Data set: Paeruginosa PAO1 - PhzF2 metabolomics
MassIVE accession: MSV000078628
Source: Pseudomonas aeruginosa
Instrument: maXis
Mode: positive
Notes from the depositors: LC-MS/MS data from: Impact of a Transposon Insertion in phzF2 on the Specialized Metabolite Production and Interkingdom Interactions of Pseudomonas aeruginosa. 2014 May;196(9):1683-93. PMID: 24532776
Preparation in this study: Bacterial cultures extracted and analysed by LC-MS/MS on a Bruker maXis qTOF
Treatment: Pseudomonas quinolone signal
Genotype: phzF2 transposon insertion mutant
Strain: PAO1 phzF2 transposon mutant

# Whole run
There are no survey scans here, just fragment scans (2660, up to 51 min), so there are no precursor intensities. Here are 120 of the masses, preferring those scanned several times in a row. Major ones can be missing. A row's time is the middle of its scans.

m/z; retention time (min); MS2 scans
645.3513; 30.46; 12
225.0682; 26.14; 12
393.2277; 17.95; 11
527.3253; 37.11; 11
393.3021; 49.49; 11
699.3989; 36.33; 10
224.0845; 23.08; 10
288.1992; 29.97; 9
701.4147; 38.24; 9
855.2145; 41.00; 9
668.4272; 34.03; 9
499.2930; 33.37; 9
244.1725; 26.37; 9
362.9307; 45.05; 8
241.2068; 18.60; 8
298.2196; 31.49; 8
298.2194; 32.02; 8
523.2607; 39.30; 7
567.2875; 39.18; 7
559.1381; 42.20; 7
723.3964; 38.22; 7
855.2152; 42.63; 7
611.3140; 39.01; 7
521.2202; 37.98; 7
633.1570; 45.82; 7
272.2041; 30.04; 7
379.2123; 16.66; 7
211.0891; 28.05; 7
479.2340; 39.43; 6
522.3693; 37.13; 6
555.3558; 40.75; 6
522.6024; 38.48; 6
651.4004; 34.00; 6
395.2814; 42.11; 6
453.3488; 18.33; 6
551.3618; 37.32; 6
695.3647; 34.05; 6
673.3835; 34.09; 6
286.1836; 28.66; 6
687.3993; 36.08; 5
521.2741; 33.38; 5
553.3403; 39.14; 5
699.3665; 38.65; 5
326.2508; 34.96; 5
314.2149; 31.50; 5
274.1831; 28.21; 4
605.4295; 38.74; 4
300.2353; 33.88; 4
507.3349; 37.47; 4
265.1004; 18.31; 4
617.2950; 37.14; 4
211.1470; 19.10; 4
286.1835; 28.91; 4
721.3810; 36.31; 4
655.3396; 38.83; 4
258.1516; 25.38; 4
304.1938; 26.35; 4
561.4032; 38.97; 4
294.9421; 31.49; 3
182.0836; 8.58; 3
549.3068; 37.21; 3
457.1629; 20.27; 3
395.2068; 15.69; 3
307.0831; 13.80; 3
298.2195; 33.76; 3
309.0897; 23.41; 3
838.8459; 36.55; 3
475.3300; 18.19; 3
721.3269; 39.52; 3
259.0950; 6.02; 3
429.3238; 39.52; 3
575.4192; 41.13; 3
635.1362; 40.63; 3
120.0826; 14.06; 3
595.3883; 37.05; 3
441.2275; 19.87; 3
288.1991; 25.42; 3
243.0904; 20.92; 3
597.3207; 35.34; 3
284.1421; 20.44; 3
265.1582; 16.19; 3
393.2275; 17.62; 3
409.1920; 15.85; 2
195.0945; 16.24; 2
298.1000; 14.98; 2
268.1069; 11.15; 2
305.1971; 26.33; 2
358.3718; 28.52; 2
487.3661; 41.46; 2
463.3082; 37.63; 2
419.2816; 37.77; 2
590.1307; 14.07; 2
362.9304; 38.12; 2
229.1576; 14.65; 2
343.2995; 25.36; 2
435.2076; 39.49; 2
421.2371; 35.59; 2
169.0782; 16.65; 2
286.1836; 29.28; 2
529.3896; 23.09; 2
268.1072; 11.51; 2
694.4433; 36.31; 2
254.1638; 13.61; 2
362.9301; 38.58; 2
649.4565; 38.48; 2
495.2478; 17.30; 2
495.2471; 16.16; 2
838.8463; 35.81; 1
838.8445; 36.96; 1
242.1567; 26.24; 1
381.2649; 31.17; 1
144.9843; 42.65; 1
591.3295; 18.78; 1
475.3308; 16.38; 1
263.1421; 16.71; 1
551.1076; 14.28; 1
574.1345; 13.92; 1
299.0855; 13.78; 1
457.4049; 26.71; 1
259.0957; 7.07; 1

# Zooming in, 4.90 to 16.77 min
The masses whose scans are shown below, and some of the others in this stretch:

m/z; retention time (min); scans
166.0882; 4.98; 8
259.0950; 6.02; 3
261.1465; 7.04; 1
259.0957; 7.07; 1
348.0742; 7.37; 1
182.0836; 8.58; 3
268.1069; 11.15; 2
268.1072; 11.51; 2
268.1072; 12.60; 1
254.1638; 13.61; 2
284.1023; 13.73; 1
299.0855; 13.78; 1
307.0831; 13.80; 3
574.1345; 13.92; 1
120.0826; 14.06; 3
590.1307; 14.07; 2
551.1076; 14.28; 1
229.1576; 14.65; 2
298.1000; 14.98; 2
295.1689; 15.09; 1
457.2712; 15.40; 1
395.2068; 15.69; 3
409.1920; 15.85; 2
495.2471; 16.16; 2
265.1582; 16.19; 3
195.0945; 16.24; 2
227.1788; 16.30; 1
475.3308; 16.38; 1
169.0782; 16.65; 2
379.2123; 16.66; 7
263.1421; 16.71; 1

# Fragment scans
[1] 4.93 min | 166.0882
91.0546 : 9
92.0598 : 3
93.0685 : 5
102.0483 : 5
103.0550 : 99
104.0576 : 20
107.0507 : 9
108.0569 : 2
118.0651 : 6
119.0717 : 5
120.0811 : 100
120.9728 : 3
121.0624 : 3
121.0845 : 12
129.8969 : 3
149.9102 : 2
Tentative: Phenylalanine (C9H11NO2, [M+H]+), C(=O)(O)C(N)Cc1ccccc1, or a close isomer.
Assigned peaks: 91.0546 = C7H7+; 93.0685 = C7H9+; 103.0550 = C8H7+; 107.0507 = C7H7O+; 118.0651 = C8H8N+; 120.0811 = C8H10N+

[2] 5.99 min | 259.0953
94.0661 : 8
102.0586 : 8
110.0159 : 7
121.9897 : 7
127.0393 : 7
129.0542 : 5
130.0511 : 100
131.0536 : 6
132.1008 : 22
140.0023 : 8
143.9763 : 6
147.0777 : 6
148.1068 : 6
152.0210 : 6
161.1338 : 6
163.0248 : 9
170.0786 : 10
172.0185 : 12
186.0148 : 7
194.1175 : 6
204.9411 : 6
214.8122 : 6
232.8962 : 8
Composition C10H15N2O6+; not identified further. A better scan would help confirm this. (p = 0.93).
Assigned peaks: 94.0661 = C6H8N+; 127.0393 = C6H7O3+; 129.0542 = C6H9O3+; 130.0511 = C5H8NO3+; 147.0777 = C5H11N2O3+; 163.0248 = C5H7O6+

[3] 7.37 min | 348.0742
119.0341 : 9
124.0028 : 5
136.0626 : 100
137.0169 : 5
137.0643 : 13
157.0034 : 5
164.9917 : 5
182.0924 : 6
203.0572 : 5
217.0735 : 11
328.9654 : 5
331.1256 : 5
adenosine 5'-monophosphate, Nc1ncnc2c1ncn2C1OC(COP(=O)(O)O)C(O)C1O or a close isomer (C10H14N5O7P, [M+H]+). (p = 0.90).
Ranked candidates for C10H14N5O7P [M+H]+: adenosine 5'-monophosphate, Nc1ncnc2c1ncn2C1OC(COP(=O)(O)O)C(O)C1O: 44%; 2'-Adenylic acid, Nc1ncnc2c1ncn2C1OC(CO)C(O)C1OP(=O)(O)O: 18%; 3'-AMP, Nc1ncnc2c1ncn2C1OC(CO)C(OP(=O)(O)O)C1O: 17%; Nc1ncnc2c1ncn2C1OC(CO)C(O)(P(=O)(O)O)C1O: 3%; not listed: 18%
Assigned peaks: 182.0924 = C8H12N3O2+; 217.0735 = C8H14N2O3P+

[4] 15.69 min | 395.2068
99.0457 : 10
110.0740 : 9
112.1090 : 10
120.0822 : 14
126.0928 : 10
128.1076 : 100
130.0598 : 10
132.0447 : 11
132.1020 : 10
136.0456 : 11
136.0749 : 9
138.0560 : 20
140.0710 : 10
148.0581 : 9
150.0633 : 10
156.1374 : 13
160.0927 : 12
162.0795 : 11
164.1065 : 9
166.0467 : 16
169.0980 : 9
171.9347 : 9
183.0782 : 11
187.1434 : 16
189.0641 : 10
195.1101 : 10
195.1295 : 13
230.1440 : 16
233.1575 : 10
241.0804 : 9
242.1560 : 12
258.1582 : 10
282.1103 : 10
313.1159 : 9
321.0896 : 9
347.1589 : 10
Small ions: 126.0928 C7H12NO+, 99.0457 C5H7O2+. No formula scored well. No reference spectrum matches.

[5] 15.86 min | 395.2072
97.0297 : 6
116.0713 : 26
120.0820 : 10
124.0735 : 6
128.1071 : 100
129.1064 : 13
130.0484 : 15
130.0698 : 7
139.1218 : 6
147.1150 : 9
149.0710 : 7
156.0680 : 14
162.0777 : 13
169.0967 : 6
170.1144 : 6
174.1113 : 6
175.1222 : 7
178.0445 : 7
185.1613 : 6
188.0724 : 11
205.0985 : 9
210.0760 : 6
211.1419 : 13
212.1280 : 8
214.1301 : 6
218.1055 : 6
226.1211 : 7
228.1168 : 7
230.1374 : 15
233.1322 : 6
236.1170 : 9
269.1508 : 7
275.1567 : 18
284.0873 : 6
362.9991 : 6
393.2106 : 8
Small ions: 116.0713 C5H10NO2+, 97.0297 C5H5O2+. No formula scored well. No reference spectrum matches.

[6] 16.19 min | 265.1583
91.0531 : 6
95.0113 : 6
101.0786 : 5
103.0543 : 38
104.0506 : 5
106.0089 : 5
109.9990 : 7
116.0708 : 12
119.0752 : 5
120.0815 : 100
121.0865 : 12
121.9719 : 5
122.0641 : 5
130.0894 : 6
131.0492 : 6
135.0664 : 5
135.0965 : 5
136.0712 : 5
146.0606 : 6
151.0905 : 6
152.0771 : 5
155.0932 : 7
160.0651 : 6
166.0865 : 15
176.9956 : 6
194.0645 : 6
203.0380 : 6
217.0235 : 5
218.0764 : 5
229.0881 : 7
Ion formula probably C14H21N2O3+. (p = 0.56).
Assigned peaks: 91.0531 = C7H7+; 95.0113 = C5H3O2+; 103.0543 = C8H7+; 104.0506 = C7H6N+; 116.0708 = C5H10NO2+; 120.0815 = C8H10N+; 131.0492 = C9H7O+; 146.0606 = C9H8NO+; 166.0865 = C9H12NO2+

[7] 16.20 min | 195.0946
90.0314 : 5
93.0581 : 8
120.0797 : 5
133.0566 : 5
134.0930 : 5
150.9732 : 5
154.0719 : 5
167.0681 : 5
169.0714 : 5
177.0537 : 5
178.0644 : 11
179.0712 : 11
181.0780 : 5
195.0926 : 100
Ion formula probably C13H11N2+. A better scan would help confirm this.

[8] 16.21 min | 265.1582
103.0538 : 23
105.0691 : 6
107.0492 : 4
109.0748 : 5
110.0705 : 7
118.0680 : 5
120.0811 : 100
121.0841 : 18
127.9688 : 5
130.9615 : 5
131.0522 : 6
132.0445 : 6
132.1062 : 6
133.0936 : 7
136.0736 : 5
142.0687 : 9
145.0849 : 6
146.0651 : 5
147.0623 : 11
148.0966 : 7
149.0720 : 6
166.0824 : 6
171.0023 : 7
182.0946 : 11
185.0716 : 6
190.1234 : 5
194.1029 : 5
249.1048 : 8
C14H21N2O3+; most likely C14H20N2O3 as [M+H]+. No structure assigned. (p = 0.72).
Assigned peaks: 103.0538 = C8H7+; 105.0691 = C8H9+; 107.0492 = C7H7O+; 109.0748 = C6H9N2+; 120.0811 = C8H10N+; 132.0445 = C8H6NO+; 145.0849 = C7H13O3+; 148.0966 = C6H14NO3+; 149.0720 = C8H9N2O+; 185.0716 = C11H9N2O+; 190.1234 = C12H16NO+

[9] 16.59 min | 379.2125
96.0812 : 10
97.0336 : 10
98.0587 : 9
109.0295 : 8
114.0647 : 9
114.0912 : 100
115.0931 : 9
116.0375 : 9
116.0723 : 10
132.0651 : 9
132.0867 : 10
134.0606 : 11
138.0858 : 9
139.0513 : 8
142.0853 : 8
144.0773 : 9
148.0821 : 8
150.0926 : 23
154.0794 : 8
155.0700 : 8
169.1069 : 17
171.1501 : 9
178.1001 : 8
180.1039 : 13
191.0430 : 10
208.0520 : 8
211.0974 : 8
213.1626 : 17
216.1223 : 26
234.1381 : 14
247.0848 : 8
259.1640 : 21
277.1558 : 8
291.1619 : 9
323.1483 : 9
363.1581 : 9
Ion formula probably C16H31N2O8+. A better scan would help confirm this. (p = 0.53).
Assigned peaks: 96.0812 = C6H10N+; 98.0587 = C5H8NO+; 109.0295 = C6H5O2+; 114.0912 = C6H12NO+; 116.0723 = C5H10NO2+; 132.0651 = C5H10NO3+; 134.0606 = C8H8NO+; 139.0513 = C6H7N2O2+; 142.0853 = C7H12NO2+; 150.0926 = C9H12NO+; 155.0700 = C8H11O3+; 171.1501 = C9H19N2O+; 216.1223 = C10H18NO4+; 259.1640 = C12H23N2O4+; 277.1558 = C15H21N2O3+; 323.1483 = C12H23N2O8+

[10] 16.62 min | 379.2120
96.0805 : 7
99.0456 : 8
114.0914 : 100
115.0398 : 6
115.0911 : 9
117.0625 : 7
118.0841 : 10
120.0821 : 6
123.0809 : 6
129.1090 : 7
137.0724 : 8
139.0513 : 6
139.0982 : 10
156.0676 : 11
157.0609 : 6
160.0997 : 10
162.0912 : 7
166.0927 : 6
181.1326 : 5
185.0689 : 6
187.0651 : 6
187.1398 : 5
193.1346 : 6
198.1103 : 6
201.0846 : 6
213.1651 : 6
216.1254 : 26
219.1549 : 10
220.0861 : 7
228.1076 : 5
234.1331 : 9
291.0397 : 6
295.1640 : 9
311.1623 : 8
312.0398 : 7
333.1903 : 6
Ion formula probably C16H31N2O8+. A better scan would help confirm this. (p = 0.65).
Assigned peaks: 96.0805 = C6H10N+; 99.0456 = C5H7O2+; 114.0914 = C6H12NO+; 115.0398 = C5H7O3+; 120.0821 = C8H10N+; 123.0809 = C8H11O+; 137.0724 = C7H9N2O+; 139.0513 = C6H7N2O2+; 157.0609 = C6H9N2O3+; 162.0912 = C10H12NO+; 181.1326 = C10H17N2O+; 193.1346 = C11H17N2O+; 228.1076 = C7H18NO7+; 234.1331 = C10H20NO5+; 295.1640 = C15H23N2O4+; 311.1623 = C15H23N2O5+

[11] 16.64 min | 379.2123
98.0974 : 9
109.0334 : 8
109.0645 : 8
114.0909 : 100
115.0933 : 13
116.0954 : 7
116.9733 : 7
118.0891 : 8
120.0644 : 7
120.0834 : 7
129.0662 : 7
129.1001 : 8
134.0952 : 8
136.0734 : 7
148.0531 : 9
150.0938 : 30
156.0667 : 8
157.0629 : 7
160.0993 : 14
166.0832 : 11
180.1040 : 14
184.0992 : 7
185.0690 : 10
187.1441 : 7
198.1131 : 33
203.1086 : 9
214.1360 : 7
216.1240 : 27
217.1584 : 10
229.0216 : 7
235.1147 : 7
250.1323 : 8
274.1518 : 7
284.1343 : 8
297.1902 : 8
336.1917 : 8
Ion formula probably C16H31N2O8+. A better scan would help confirm this. (p = 0.66).
Assigned peaks: 98.0974 = C6H12N+; 109.0645 = C7H9O+; 114.0909 = C6H12NO+; 120.0644 = C4H10NO3+; 129.0662 = C5H9N2O2+; 134.0952 = C9H12N+; 156.0667 = C7H10NO3+; 187.1441 = C9H19N2O2+; 198.1131 = C10H16NO3+; 203.1086 = C13H15O2+; 216.1240 = C10H18NO4+; 217.1584 = C15H21O+; 284.1343 = C10H22NO8+; 297.1902 = C13H29O7+

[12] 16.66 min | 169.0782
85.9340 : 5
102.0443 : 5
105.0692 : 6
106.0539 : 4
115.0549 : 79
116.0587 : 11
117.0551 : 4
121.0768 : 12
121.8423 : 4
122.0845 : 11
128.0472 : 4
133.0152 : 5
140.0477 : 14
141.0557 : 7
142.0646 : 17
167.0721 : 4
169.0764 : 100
Tentatively Norharman, c1ccc2c(c1)[nH]c1cnccc12 or a related isomer (C11H8N2, [M+H]+). (p = 0.65). Likely class: Indoles and derivatives.
Ranked candidates for C11H8N2 [M+H]+: Norharman, c1ccc2c(c1)[nH]c1cnccc12: 22%; Carboline, c1ccc2c(c1)[nH]c1ncccc12: 12%; not listed: 66%
Assigned peaks: 115.0549 = C9H7+; 142.0646 = C10H8N+

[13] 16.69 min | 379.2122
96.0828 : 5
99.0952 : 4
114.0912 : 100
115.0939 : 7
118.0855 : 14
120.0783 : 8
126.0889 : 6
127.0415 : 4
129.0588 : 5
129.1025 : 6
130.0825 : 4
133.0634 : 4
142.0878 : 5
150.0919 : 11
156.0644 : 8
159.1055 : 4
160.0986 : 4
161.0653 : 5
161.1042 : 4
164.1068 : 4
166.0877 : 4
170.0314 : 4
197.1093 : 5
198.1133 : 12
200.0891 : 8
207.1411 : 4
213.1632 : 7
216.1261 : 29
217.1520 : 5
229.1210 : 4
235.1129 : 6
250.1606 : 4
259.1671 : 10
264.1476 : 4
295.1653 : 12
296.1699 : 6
Ion formula probably C16H31N2O8+. A better scan would help confirm this. (p = 0.60).
Assigned peaks: 114.0912 = C6H12NO+; 118.0855 = C5H12NO2+; 129.1025 = C6H13N2O+; 133.0634 = C9H9O+; 142.0878 = C7H12NO2+; 150.0919 = C9H12NO+; 156.0644 = C7H10NO3+; 160.0986 = C7H14NO3+; 197.1093 = C13H13N2+; 198.1133 = C10H16NO3+; 259.1671 = C12H23N2O4+; 295.1653 = C15H23N2O4+; 296.1699 = C12H26NO7+

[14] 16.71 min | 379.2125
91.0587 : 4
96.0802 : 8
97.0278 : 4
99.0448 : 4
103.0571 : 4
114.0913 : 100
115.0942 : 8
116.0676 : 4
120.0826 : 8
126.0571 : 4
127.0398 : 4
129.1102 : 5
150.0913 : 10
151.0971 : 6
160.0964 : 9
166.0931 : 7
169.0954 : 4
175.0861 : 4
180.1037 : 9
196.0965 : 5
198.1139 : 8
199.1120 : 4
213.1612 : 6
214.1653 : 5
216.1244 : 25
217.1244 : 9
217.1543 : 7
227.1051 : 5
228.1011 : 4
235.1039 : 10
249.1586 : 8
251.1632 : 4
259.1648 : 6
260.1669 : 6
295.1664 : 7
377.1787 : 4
Ion formula probably C16H31N2O8+. A better scan would help confirm this. (p = 0.63).
Assigned peaks: 96.0802 = C6H10N+; 114.0913 = C6H12NO+; 150.0913 = C9H12NO+; 151.0971 = C6H15O4+; 160.0964 = C7H14NO3+; 180.1037 = C10H14NO2+; 196.0965 = C10H14NO3+; 198.1139 = C10H16NO3+; 213.1612 = C11H21N2O2+; 216.1244 = C10H18NO4+; 217.1244 = C14H17O2+; 217.1543 = C10H21N2O3+; 249.1586 = C14H21N2O2+; 259.1648 = C12H23N2O4+; 295.1664 = C15H23N2O4+

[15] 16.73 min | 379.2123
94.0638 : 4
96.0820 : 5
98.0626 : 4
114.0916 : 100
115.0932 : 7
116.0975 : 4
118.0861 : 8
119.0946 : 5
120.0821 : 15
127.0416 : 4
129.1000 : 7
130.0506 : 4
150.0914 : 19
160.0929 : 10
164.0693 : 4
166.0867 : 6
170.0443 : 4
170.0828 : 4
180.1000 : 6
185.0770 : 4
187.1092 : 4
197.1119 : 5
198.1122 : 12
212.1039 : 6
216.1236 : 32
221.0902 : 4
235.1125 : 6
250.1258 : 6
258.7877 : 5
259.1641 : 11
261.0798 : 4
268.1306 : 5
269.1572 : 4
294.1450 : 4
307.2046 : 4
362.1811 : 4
Ion formula probably C16H31N2O8+. A better scan would help confirm this. (p = 0.66).
Assigned peaks: 94.0638 = C6H8N+; 96.0820 = C6H10N+; 114.0916 = C6H12NO+; 118.0861 = C5H12NO2+; 120.0821 = C8H10N+; 150.0914 = C9H12NO+; 164.0693 = C9H10NO2+; 166.0867 = C9H12NO2+; 170.0443 = C7H8NO4+; 170.0828 = C8H12NO3+; 185.0770 = C4H13N2O6+; 187.1092 = C8H15N2O3+; 197.1119 = C6H17N2O5+; 198.1122 = C10H16NO3+; 216.1236 = C10H18NO4+; 259.1641 = C12H23N2O4+; 269.1572 = C11H25O7+; 362.1811 = C16H28NO8+

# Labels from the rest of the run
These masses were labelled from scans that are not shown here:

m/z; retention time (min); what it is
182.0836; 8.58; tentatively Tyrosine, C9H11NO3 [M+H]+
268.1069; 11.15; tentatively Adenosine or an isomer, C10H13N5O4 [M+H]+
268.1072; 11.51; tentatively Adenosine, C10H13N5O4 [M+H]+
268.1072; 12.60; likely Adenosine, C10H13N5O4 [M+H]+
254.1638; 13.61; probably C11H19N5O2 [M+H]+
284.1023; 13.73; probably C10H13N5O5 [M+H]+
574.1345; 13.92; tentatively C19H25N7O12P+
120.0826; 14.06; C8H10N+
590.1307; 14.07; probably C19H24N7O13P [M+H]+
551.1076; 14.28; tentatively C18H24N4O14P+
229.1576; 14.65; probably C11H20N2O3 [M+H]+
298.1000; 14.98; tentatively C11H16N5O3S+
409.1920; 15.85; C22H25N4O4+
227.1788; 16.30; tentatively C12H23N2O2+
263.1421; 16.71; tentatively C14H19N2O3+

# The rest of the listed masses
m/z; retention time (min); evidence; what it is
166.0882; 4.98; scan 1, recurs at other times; tentatively Phenylalanine or an isomer, C9H11NO2 [M+H]+ (perhaps background, or a peak's tail)
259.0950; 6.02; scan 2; probably C10H15N2O6+
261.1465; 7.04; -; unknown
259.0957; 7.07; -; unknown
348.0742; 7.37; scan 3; adenosine 5'-monophosphate or an isomer, C10H14N5O7P [M+H]+
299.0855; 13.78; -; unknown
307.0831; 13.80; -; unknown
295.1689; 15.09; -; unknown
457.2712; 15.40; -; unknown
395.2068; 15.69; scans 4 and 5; unknown
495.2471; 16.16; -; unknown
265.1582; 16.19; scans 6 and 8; probably C14H20N2O3 [M+H]+
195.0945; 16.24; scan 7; tentatively C13H11N2+
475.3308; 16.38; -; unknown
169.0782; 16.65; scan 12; tentatively Norharman or an isomer, C11H8N2 [M+H]+
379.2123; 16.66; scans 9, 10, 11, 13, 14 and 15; tentatively C16H31N2O8+